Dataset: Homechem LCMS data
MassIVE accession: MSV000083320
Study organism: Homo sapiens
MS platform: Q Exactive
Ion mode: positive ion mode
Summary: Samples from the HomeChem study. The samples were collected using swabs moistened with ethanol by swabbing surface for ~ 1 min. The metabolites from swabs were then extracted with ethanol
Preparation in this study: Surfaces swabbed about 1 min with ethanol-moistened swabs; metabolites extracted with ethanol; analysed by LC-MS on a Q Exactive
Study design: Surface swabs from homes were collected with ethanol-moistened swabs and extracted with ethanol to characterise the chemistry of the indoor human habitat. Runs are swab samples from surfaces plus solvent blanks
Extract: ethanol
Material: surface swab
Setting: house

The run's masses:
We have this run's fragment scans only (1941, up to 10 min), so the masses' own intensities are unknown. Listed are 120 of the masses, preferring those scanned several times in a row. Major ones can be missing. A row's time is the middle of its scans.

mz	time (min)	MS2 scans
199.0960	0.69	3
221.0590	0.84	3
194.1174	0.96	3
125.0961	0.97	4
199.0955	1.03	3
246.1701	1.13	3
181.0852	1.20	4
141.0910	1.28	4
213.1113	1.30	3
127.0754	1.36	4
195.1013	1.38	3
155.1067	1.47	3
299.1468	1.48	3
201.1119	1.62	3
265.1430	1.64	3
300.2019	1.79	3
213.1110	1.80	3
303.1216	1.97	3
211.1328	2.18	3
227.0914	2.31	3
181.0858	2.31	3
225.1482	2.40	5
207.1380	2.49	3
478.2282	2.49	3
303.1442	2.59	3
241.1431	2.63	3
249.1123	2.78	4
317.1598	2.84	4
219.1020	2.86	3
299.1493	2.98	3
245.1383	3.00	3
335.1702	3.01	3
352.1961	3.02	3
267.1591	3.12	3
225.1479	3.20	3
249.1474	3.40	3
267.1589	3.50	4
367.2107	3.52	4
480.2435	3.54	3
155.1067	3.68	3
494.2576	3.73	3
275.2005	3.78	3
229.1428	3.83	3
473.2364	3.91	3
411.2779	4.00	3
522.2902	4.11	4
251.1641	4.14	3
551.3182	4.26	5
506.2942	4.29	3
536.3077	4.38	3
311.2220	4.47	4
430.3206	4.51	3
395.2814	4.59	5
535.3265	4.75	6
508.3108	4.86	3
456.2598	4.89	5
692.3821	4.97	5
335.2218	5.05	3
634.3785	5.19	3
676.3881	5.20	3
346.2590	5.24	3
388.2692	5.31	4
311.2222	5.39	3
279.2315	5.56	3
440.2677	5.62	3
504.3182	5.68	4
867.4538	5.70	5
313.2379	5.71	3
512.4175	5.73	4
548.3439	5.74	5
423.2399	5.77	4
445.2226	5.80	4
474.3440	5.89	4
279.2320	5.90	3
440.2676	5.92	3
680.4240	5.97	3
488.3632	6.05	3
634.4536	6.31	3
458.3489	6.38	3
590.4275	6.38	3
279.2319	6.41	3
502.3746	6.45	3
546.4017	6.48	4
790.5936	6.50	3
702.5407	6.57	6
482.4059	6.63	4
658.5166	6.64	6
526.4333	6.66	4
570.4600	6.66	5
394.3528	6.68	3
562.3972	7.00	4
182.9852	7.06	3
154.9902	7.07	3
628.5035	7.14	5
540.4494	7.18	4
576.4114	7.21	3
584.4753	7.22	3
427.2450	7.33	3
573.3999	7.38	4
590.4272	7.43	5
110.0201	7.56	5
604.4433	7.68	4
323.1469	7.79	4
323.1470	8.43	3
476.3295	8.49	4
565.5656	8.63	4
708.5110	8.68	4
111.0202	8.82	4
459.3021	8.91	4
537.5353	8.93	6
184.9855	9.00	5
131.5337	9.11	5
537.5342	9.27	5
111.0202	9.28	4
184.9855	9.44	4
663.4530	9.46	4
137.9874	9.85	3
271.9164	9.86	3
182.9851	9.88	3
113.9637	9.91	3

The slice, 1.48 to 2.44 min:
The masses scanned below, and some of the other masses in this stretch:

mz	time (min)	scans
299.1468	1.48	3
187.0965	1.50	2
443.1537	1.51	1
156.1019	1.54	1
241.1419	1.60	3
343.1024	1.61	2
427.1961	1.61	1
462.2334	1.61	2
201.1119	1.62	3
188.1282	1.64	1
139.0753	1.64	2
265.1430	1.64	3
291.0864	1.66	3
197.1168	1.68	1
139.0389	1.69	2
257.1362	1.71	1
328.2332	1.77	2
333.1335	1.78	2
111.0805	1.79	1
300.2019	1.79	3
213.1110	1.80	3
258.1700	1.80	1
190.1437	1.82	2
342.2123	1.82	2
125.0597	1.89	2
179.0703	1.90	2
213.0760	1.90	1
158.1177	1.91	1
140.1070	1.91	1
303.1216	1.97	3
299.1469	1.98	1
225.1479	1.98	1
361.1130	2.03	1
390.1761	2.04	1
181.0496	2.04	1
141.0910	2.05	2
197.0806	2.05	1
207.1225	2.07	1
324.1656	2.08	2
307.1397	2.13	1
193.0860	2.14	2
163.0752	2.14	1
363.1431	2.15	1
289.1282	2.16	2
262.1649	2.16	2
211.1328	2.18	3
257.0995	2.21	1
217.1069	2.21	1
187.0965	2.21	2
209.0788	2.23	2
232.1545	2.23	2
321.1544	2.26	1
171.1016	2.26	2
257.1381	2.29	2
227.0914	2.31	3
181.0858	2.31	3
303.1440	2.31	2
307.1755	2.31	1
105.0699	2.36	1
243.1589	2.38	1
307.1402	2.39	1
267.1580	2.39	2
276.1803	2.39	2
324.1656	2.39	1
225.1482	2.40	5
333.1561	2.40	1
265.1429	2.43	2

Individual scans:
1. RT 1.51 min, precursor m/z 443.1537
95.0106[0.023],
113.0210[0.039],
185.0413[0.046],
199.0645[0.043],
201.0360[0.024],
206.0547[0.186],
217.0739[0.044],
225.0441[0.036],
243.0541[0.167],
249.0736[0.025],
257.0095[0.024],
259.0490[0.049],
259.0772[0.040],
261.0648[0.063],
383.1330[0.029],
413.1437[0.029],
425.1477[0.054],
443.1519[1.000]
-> Ion formula probably C18H28NaO11+.

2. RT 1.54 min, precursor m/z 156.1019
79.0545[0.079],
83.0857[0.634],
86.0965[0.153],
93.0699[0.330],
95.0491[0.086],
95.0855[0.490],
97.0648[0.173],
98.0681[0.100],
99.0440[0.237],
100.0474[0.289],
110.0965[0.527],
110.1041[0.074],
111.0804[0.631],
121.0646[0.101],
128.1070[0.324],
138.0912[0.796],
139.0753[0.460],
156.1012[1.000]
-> Ion formula C8H14NO2+; adduct and structure open.
Peak assignments: 156.1012 C8H14NO2+ precursor | 139.0753 C8H11O2+ loss of NH3 | 138.0912 C8H12NO+ loss of H2O | 128.1070 C7H14NO+ loss of CO | 121.0646 C8H9O+ loss of H2O + NH3 | 111.0804 C7H11O+ loss of CH3NO | 110.0965 C7H12N+ loss of CH2O2 | 99.0440 C5H7O2+ loss of C3H7N | 97.0648 C6H9O+ loss of C2H5NO | 95.0855 C7H11+ loss of CH3NO2 | 95.0491 C6H7O+ loss of C2H7NO | 93.0699 C7H9+ loss of CH5NO2 | 86.0965 C5H12N+ loss of C3H2O2 | 83.0857 C6H11+ loss of C2H3NO2 | 79.0545 C6H7+ loss of C2H7NO2

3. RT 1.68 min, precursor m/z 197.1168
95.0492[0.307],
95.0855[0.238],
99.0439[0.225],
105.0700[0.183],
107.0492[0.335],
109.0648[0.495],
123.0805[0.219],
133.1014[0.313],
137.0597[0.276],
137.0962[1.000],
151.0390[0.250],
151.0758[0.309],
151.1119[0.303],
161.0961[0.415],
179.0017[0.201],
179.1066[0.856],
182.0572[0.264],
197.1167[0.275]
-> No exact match. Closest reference: 3-hydroxy-4-decenoic acid, CCCCCC=CC(O)CC(=O)O ([M+H-H2O]+ 169.1223), shifted by +27.9949 (+CO). Ion formula C11H17O3+. The formula is firmer than the structure.
Peak assignments: 197.1167 C11H17O3+ precursor | 179.1066 C11H15O2+ loss of H2O | 161.0961 C11H13O+ loss of 2 H2O | 151.1119 C10H15O+ loss of CH2O2 | 151.0758 C9H11O2+ loss of C2H6O | 137.0962 C9H13O+ loss of C2H4O2 | 137.0597 C8H9O2+ loss of C3H8O | 133.1014 C10H13+ loss of CH2O2 + H2O | 109.0648 C7H9O+ loss of C4H8O2 | 107.0492 C7H7O+ loss of C4H10O2 | 105.0700 C8H9+ loss of C3H8O3 | 99.0439 C5H7O2+ loss of C6H10O | 95.0855 C7H11+ | 95.0492 C6H7O+

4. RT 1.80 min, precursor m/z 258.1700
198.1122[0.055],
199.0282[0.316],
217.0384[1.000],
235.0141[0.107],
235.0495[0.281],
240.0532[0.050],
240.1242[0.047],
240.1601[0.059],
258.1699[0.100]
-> Ion formula C13H24NO4+; adduct and structure open. A better scan would help confirm this. Some main peaks are unassigned, so the spectrum may be mixed.

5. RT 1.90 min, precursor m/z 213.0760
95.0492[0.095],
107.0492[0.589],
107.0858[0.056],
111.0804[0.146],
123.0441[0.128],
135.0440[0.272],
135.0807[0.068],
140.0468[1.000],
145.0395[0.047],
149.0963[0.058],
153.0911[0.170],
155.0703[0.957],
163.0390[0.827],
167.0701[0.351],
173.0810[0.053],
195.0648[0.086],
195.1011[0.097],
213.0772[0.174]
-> Likely Danielone, COc1cc(C(=O)CO)cc(OC)c1O (C10H12O5, [M+H]+).
Possible structures for C10H12O5 [M+H]+ (probability): Danielone, COc1cc(C(=O)CO)cc(OC)c1O, p=0.74 | none of these, p=0.26
Peak assignments: 213.0772 C10H13O5+ precursor | 195.0648 C10H11O4+ loss of H2O | 167.0701 C9H11O3+ loss of CH2O2 | 163.0390 C9H7O3+ | 155.0703 C8H11O3+ (piece *c1cc(OC)c(O)c(OC)c1) | 140.0468 C7H8O3+• | 135.0440 C8H7O2+ methylenedioxybenzyl or methoxybenzoyl | 123.0441 C7H7O2+ loss of C3H6O3 | 111.0804 C7H11O+ | 107.0858 C8H11+ | 107.0492 C7H7O+ | 95.0492 C6H7O+

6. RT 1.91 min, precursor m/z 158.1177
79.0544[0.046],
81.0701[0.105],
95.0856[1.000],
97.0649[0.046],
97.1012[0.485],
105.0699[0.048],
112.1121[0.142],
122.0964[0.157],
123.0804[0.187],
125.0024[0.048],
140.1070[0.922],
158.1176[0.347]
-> Level 3: related to the [M+H]+ ion of Aminocaproic acid, NCCCCCC(=O)O, with +C2H2 (+26.0157 Da). Ion C8H16NO2+, neutral C8H15NO2. The link is tentative.
Peak assignments: 158.1176 C8H16NO2+ precursor | 140.1070 C8H14NO+ loss of H2O | 122.0964 C8H12N+ loss of 2 H2O | 112.1121 C7H14N+ loss of CH2O2 | 105.0699 C8H9+ loss of 2 H2O + NH3 | 97.1012 C7H13+ loss of CH3NO2 | 97.0649 C6H9O+ loss of C2H7NO | 95.0856 C7H11+ loss of CH5NO2 | 81.0701 C6H9+ loss of C2H7NO2 | 79.0544 C6H7+

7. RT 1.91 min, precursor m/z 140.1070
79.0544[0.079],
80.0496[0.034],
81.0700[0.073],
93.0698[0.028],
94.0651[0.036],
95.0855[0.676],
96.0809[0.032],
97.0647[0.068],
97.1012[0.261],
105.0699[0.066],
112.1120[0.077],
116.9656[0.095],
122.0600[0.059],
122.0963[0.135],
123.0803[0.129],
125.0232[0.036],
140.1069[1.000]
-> Appears at about the same time as scan 6, and the two masses fit one molecule, C8H15NO2, as [M+H]+ there and [M+H-H2O]+ here. That would make the ion C8H14NO+.
Peak assignments: 140.1069 C8H14NO+ precursor | 122.0963 C8H12N+ loss of H2O | 112.1120 C7H14N+ loss of CO | 105.0699 C8H9+ loss of H2O + NH3 | 97.1012 C7H13+ loss of HNCO | 97.0647 C6H9O+ loss of C2H5N | 96.0809 C6H10N+ loss of C2H4O | 95.0855 C7H11+ loss of CH3NO | 94.0651 C6H8N+ loss of C2H6O | 93.0698 C7H9+ loss of CH5NO | 81.0700 C6H9+ loss of C2H5NO | 80.0496 C5H6N+ loss of C3H8O | 79.0544 C6H7+ loss of C2H7NO

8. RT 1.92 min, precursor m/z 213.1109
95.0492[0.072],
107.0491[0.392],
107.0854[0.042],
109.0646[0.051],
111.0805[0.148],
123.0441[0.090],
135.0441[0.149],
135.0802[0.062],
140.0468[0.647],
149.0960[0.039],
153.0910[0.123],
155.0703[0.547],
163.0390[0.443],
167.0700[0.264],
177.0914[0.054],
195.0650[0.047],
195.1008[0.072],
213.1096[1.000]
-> Mass differences fit H2O to 195.1008, C2H6O to 167.0700. By mass alone: 155.0703 C8H11O3+, 153.0910 C9H13O2+, 149.0960 C10H13O+, 123.0441 C7H7O2+, 111.0805 C7H11O+, 109.0646 C7H9O+, 107.0854 C8H11+, 107.0491 C7H7O+, 95.0492 C6H7O+. No confident formula. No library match.

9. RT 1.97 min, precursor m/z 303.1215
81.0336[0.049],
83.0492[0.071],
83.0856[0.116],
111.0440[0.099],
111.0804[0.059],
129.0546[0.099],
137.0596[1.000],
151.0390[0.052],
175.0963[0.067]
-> Ion formula probably C17H19O5+. A better scan would help confirm this.
Peak assignments: 151.0390 C8H7O3+ | 137.0596 C8H9O2+ | 129.0546 C6H9O3+ | 111.0804 C7H11O+ | 111.0440 C6H7O2+ | 83.0856 C6H11+ | 83.0492 C5H7O+ | 81.0336 C5H5O+

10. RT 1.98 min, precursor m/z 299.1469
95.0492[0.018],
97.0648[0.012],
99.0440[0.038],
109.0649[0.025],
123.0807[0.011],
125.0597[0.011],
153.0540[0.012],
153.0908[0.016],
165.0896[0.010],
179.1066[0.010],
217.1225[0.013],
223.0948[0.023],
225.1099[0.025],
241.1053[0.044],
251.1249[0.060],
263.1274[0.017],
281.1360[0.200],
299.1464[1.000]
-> Ion formula probably C13H24NaO6+. A better scan would help confirm this.
Peak assignments: 299.1464 C13H24NaO6+ precursor | 281.1360 C13H22NaO5+ loss of H2O | 251.1249 C12H20NaO4+ loss of CH4O2 | 241.1053 C10H18NaO5+ loss of C3H6O | 225.1099 C10H18NaO4+ loss of C3H6O2 | 223.0948 C10H16NaO4+ loss of C3H8O2 | 179.1066 C11H15O2+ | 153.0908 C9H13O2+ | 153.0540 C8H9O3+ | 125.0597 C7H9O2+ | 109.0649 C7H9O+ | 99.0440 C5H7O2+ | 97.0648 C6H9O+ | 95.0492 C6H7O+

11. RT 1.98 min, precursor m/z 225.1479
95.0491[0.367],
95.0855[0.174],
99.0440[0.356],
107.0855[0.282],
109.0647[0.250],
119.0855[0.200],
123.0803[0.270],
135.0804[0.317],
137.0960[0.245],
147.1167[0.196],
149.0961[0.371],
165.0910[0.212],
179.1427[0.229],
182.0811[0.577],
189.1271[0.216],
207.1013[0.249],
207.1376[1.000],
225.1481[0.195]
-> Likely formula C13H20O3 ([M+H]+, ion C13H21O3+).
Peak assignments: 225.1481 C13H21O3+ precursor | 207.1376 C13H19O2+ loss of H2O | 189.1271 C13H17O+ loss of 2 H2O | 179.1427 C12H19O+ loss of CH2O2 | 165.0910 C10H13O2+ loss of C3H8O | 149.0961 C10H13O+ loss of C3H8O2 | 147.1167 C11H15+ loss of C2H6O3 | 137.0960 C9H13O+ loss of C4H8O2 | 119.0855 C9H11+ | 109.0647 C7H9O+ | 107.0855 C8H11+ | 99.0440 C5H7O2+ | 95.0855 C7H11+ | 95.0491 C6H7O+

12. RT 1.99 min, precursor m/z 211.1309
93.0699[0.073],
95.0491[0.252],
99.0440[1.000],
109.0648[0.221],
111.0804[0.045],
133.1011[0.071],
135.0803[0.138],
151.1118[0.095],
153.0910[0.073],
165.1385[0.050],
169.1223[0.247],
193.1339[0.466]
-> By mass alone: 169.1223 C10H17O2+, 165.1385 C10H17N2+, 153.0910 C9H13O2+, 151.1118 C10H15O+, 133.1011 C10H13+, 109.0648 C7H9O+, 99.0440 C5H7O2+, 95.0491 C6H7O+, 93.0699 C7H9+. No confident formula. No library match.

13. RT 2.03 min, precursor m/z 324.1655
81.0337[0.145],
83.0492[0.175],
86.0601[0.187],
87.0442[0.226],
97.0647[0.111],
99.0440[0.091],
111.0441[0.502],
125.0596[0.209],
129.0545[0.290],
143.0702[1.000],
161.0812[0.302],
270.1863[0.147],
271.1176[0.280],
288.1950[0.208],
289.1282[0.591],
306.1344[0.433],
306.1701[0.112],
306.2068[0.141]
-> Likely formula C13H22O8 ([M+NH4]+, ion C13H26NO8+).
Peak assignments: 289.1282 C13H21O7+ loss of H2O + NH3 | 271.1176 C13H19O6+ loss of 2 H2O + NH3 | 161.0812 C7H13O4+ | 143.0702 C7H11O3+ | 129.0545 C6H9O3+ | 125.0596 C7H9O2+ | 111.0441 C6H7O2+ | 99.0440 C5H7O2+ | 97.0647 C6H9O+ | 87.0442 C4H7O2+ | 83.0492 C5H7O+ | 81.0337 C5H5O+

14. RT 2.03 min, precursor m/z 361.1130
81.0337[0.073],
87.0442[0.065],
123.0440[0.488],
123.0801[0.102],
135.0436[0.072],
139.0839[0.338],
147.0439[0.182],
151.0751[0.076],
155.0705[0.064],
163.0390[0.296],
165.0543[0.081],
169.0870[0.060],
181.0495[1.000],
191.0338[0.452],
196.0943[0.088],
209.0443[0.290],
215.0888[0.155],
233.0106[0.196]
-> Ion formula C15H21O10+; adduct and structure open. This ion alone may not settle the call.
Peak assignments: 209.0443 C10H9O5+ | 191.0338 C10H7O4+ | 181.0495 C9H9O4+ | 165.0543 C9H9O3+ | 163.0390 C9H7O3+ | 155.0705 C8H11O3+ | 151.0751 C9H11O2+ | 147.0439 C9H7O2+ | 135.0436 C8H7O2+ | 123.0440 C7H7O2+ | 87.0442 C4H7O2+ | 81.0337 C5H5O+

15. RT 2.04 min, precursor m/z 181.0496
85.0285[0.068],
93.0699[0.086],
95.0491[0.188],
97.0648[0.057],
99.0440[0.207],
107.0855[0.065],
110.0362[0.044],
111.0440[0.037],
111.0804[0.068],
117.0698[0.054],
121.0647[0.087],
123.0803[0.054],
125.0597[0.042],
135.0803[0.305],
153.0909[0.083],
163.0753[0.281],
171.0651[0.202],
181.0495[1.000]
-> Ion formula C9H9O4+; adduct and structure open.

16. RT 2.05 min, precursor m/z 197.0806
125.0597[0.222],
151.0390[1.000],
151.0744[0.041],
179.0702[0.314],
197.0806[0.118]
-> [M+H]+ of C10H12O4; best candidate, uncertain: beta-Hydroxypropiovanillone, COc1cc(C(=O)CCO)ccc1O. Likely class: Organooxygen compounds.
Possible structures for C10H12O4 [M+H]+ (probability): beta-Hydroxypropiovanillone, COc1cc(C(=O)CCO)ccc1O, p=0.59 | 3-hydroxy-1-(3-hydroxy-4-methoxyphenyl)propan-1-one, COc1ccc(C(=O)CCO)cc1O, p=0.03 | none of these, p=0.38
Peak assignments: 197.0806 C10H13O4+ precursor | 179.0702 C10H11O3+ loss of H2O | 151.0744 C9H11O2+ loss of CH2O2 | 151.0390 C8H7O3+ loss of C2H6O | 125.0597 C7H9O2+ loss of C3H4O2

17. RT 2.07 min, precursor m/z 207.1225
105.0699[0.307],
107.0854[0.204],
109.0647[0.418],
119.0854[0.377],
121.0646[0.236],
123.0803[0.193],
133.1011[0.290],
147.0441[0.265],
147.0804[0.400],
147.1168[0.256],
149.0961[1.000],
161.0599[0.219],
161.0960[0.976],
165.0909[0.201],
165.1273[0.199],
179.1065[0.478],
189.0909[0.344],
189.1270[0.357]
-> No confident formula. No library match.

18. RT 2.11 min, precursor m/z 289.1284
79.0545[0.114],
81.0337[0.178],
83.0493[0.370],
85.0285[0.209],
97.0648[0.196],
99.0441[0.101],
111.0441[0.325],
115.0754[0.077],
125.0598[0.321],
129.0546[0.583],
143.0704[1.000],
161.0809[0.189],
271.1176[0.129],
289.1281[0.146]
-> Ion formula C13H21O7+; adduct and structure open.
Peak assignments: 289.1281 C13H21O7+ precursor | 271.1176 C13H19O6+ loss of H2O | 161.0809 C7H13O4+ | 143.0704 C7H11O3+ | 129.0546 C6H9O3+ | 125.0598 C7H9O2+ | 115.0754 C6H11O2+ | 111.0441 C6H7O2+ | 99.0441 C5H7O2+ | 97.0648 C6H9O+ | 85.0285 C4H5O2+ | 83.0493 C5H7O+ | 81.0337 C5H5O+ | 79.0545 C6H7+

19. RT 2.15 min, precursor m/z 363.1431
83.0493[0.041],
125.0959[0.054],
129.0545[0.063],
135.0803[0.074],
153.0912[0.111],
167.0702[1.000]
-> Ion formula probably C19H23O7+. This ion alone may not settle the call.
Peak assignments: 167.0702 C9H11O3+ | 153.0912 C9H13O2+ | 129.0545 C6H9O3+ | 83.0493 C5H7O+

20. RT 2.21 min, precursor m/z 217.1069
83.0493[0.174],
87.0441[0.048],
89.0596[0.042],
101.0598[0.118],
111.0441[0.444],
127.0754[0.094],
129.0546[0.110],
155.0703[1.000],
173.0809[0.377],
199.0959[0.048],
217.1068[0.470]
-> [M+H]+ of C10H16O5; best candidate, uncertain: Lactone G (AA-DEG), O=C1CCCCC(=O)OCCOCCO1.
Possible structures for C10H16O5 [M+H]+ (probability): Lactone G (AA-DEG), O=C1CCCCC(=O)OCCOCCO1, p=0.54 | none of these, p=0.46
Peak assignments: 217.1068 C10H17O5+ precursor | 199.0959 C10H15O4+ loss of H2O | 173.0809 C8H13O4+ loss of C2H4O | 155.0703 C8H11O3+ loss of C2H6O2 | 129.0546 C6H9O3+ loss of C4H8O2 | 127.0754 C7H11O2+ loss of C3H6O3 | 111.0441 C6H7O2+ | 101.0598 C5H9O2+ | 89.0596 C4H9O2+ | 87.0441 C4H7O2+ | 83.0493 C5H7O+

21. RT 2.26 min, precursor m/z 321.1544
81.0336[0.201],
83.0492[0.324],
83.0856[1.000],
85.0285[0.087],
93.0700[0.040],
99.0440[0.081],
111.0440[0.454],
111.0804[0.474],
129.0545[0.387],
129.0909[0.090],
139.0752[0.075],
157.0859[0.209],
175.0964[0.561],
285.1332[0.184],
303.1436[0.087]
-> Likely formula C14H24O8 ([M+H]+, ion C14H25O8+).
Peak assignments: 303.1436 C14H23O7+ loss of H2O | 285.1332 C14H21O6+ loss of 2 H2O | 175.0964 C8H15O4+ | 157.0859 C8H13O3+ | 139.0752 C8H11O2+ | 129.0909 C7H13O2+ | 129.0545 C6H9O3+ | 111.0804 C7H11O+ | 111.0440 C6H7O2+ | 99.0440 C5H7O2+ | 93.0700 C7H9+ | 85.0285 C4H5O2+ | 83.0856 C6H11+ | 83.0492 C5H7O+ | 81.0336 C5H5O+

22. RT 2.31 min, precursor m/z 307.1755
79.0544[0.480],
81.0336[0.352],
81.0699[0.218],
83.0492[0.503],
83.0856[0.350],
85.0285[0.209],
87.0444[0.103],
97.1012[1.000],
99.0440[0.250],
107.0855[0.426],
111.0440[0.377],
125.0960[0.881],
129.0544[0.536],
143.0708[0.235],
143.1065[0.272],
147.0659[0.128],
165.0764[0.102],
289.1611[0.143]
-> Ion formula probably C14H27O7+.
Peak assignments: 165.0764 C6H13O5+ | 147.0659 C6H11O4+ | 143.1065 C8H15O2+ | 143.0708 C7H11O3+ | 129.0544 C6H9O3+ | 111.0440 C6H7O2+ | 107.0855 C8H11+ | 99.0440 C5H7O2+ | 97.1012 C7H13+ | 87.0444 C4H7O2+ | 85.0285 C4H5O2+ | 83.0856 C6H11+ | 83.0492 C5H7O+ | 81.0699 C6H9+ | 81.0336 C5H5O+ | 79.0544 C6H7+

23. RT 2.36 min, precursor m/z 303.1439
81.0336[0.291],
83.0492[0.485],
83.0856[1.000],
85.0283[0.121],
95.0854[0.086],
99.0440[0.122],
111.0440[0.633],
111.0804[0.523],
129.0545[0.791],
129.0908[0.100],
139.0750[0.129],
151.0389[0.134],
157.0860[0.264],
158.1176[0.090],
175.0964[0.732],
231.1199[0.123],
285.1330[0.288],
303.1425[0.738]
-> Comes out with scan 21, and the two masses fit one molecule, C14H24O8, as [M+H]+ there and [M+H-H2O]+ here. That would make the ion C14H23O7+.
Possible structures for C14H22O7 [M+H]+ (probability): O=C(O)CCCCCCC(=O)OC1COC2C(O)COC12 (in silico), p=0.11 | none of these, p=0.89
Peak assignments: 303.1425 C14H23O7+ precursor | 285.1330 C14H21O6+ loss of H2O | 175.0964 C8H15O4+ | 157.0860 C8H13O3+ | 151.0389 C8H7O3+ | 139.0750 C8H11O2+ | 129.0908 C7H13O2+ | 129.0545 C6H9O3+ | 111.0804 C7H11O+ | 111.0440 C6H7O2+ | 99.0440 C5H7O2+ | 95.0854 C7H11+ | 85.0283 C4H5O2+ | 83.0856 C6H11+ | 83.0492 C5H7O+ | 81.0336 C5H5O+

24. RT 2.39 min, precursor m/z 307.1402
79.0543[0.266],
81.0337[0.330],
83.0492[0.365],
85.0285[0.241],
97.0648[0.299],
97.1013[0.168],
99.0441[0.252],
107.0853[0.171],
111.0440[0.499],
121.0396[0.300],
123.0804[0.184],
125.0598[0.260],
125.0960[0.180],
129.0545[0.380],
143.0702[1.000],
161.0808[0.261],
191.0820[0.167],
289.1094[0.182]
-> Formula candidates: C14H19N4O4+ 0.69. Top candidate: [M+H]+ of C14H18N4O4. Assuming C14H19N4O4+: fragment formulas: 191.0820 C10H11N2O2+, 161.0808 C7H13O4+, 143.0702 C7H11O3+, 129.0545 C6H9O3+, 125.0598 C7H9O2+, 121.0396 C6H5N2O+, 111.0440 C6H7O2+, 107.0853 C8H11+, 99.0441 C5H7O2+, 97.1013 C7H13+, 97.0648 C6H9O+, 85.0285 C4H5O2+, 83.0492 C5H7O+, 81.0337 C5H5O+, 79.0543 C6H7+. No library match.

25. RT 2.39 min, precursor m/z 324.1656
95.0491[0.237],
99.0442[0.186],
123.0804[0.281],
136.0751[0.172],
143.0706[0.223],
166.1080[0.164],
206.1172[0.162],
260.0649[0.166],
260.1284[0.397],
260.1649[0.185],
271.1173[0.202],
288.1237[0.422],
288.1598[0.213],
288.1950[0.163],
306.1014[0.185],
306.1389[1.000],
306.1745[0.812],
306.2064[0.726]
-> By mass alone: 143.0706 C7H11O3+, 99.0442 C5H7O2+, 95.0491 C6H7O+. No confident formula. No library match.

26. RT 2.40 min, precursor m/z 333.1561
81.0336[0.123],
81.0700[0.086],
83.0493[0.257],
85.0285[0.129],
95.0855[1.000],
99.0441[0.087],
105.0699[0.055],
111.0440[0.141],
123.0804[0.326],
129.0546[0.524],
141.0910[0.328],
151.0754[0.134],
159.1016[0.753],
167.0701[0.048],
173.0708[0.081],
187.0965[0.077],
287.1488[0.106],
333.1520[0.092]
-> Ion formula probably C16H21N4O4+.
Peak assignments: 333.1520 C16H21N4O4+ precursor | 187.0965 C9H15O4+ | 173.0708 C10H9N2O+ | 167.0701 C9H11O3+ | 159.1016 C8H15O3+ | 151.0754 C9H11O2+ | 141.0910 C8H13O2+ | 129.0546 C6H9O3+ | 111.0440 C6H7O2+ | 105.0699 C8H9+ | 99.0441 C5H7O2+ | 95.0855 C7H11+ | 85.0285 C4H5O2+ | 83.0493 C5H7O+ | 81.0700 C6H9+ | 81.0336 C5H5O+

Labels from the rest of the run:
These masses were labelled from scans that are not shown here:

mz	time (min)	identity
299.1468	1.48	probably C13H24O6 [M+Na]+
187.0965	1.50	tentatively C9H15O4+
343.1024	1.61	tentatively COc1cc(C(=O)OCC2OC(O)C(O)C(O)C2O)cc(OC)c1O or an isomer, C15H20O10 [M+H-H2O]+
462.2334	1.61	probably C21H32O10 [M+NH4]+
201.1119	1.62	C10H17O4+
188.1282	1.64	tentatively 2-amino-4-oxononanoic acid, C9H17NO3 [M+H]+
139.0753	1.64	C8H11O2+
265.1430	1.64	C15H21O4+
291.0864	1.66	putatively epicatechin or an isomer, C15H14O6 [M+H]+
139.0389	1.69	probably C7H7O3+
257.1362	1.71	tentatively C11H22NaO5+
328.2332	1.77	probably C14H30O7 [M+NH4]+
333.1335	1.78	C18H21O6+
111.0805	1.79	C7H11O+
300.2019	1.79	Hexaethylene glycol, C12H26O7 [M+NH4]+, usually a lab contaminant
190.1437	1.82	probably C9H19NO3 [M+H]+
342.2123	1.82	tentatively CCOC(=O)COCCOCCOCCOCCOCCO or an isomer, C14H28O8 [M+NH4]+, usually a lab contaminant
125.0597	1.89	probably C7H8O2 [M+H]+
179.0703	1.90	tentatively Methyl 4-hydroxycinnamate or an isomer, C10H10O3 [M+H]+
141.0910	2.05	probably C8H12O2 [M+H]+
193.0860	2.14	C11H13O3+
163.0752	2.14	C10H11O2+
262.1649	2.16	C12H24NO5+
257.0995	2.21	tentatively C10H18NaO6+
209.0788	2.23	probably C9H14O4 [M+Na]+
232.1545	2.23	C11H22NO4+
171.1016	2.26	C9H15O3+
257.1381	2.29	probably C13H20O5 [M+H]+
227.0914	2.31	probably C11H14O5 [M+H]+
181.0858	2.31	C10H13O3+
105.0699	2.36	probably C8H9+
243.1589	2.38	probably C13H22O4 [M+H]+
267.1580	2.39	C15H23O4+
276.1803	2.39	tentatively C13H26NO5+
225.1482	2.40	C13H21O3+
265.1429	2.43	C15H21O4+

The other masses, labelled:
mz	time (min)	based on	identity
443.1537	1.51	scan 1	tentatively C18H28NaO11+
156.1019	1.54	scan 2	C8H14NO2+
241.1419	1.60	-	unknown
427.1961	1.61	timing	probably [M+H-H2O]+ of the molecule that gives 462.2334 (C21H32O10)
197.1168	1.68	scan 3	C11H17O3+
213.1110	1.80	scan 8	unknown
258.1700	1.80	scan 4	probably C13H24NO4+ (the spectrum may be mixed)
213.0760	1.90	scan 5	likely Danielone, C10H12O5 [M+H]+
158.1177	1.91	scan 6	probably C8H15NO2 [M+H]+
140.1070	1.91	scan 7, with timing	probably [M+H-H2O]+ of the molecule that gives 158.1177 (C8H15NO2)
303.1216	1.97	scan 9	tentatively C17H19O5+
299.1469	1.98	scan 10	tentatively C13H24NaO6+
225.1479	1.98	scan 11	probably C13H20O3 [M+H]+
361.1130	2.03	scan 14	probably C15H21O10+
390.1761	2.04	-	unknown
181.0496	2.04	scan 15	probably C9H9O4+
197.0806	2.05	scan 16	tentatively beta-Hydroxypropiovanillone, C10H12O4 [M+H]+
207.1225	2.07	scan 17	unknown
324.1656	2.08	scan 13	probably C13H22O8 [M+NH4]+
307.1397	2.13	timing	probably [M+H]+ of the molecule that gives 324.1656 (C13H22O8)
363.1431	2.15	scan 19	tentatively C19H23O7+
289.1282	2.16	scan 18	C13H21O7+
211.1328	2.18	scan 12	unknown
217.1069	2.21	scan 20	tentatively Lactone G (AA-DEG), C10H16O5 [M+H]+, usually a lab contaminant
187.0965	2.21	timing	probably [M+H]+ of the molecule that gives 209.0788 (C9H14O4)
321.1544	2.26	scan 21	probably C14H24O8 [M+H]+
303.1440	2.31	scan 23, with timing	probably [M+H-H2O]+ of the molecule that gives 321.1544 (C14H24O8)
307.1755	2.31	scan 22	tentatively C14H27O7+
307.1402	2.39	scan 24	unknown
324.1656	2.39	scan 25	unknown
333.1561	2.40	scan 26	tentatively C16H21N4O4+

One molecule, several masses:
- At 1.61 min, 2 masses probably come from one molecule, C21H32O10: 462.2334 [M+NH4]+ and 427.1961 [M+H-H2O]+.
- At 1.91 min, 2 masses probably come from one molecule, C8H15NO2: 158.1177 [M+H]+ and 140.1070 [M+H-H2O]+.
- At 2.08 min, 2 masses probably come from one molecule, C13H22O8: 324.1656 [M+NH4]+ and 307.1397 [M+H]+.
- At 2.23 min, 2 masses probably come from one molecule, C9H14O4: 209.0788 [M+Na]+ and 187.0965 [M+H]+.
- At 2.26 min, 2 masses probably come from one molecule, C14H24O8: 321.1544 [M+H]+ and 303.1440 [M+H-H2O]+.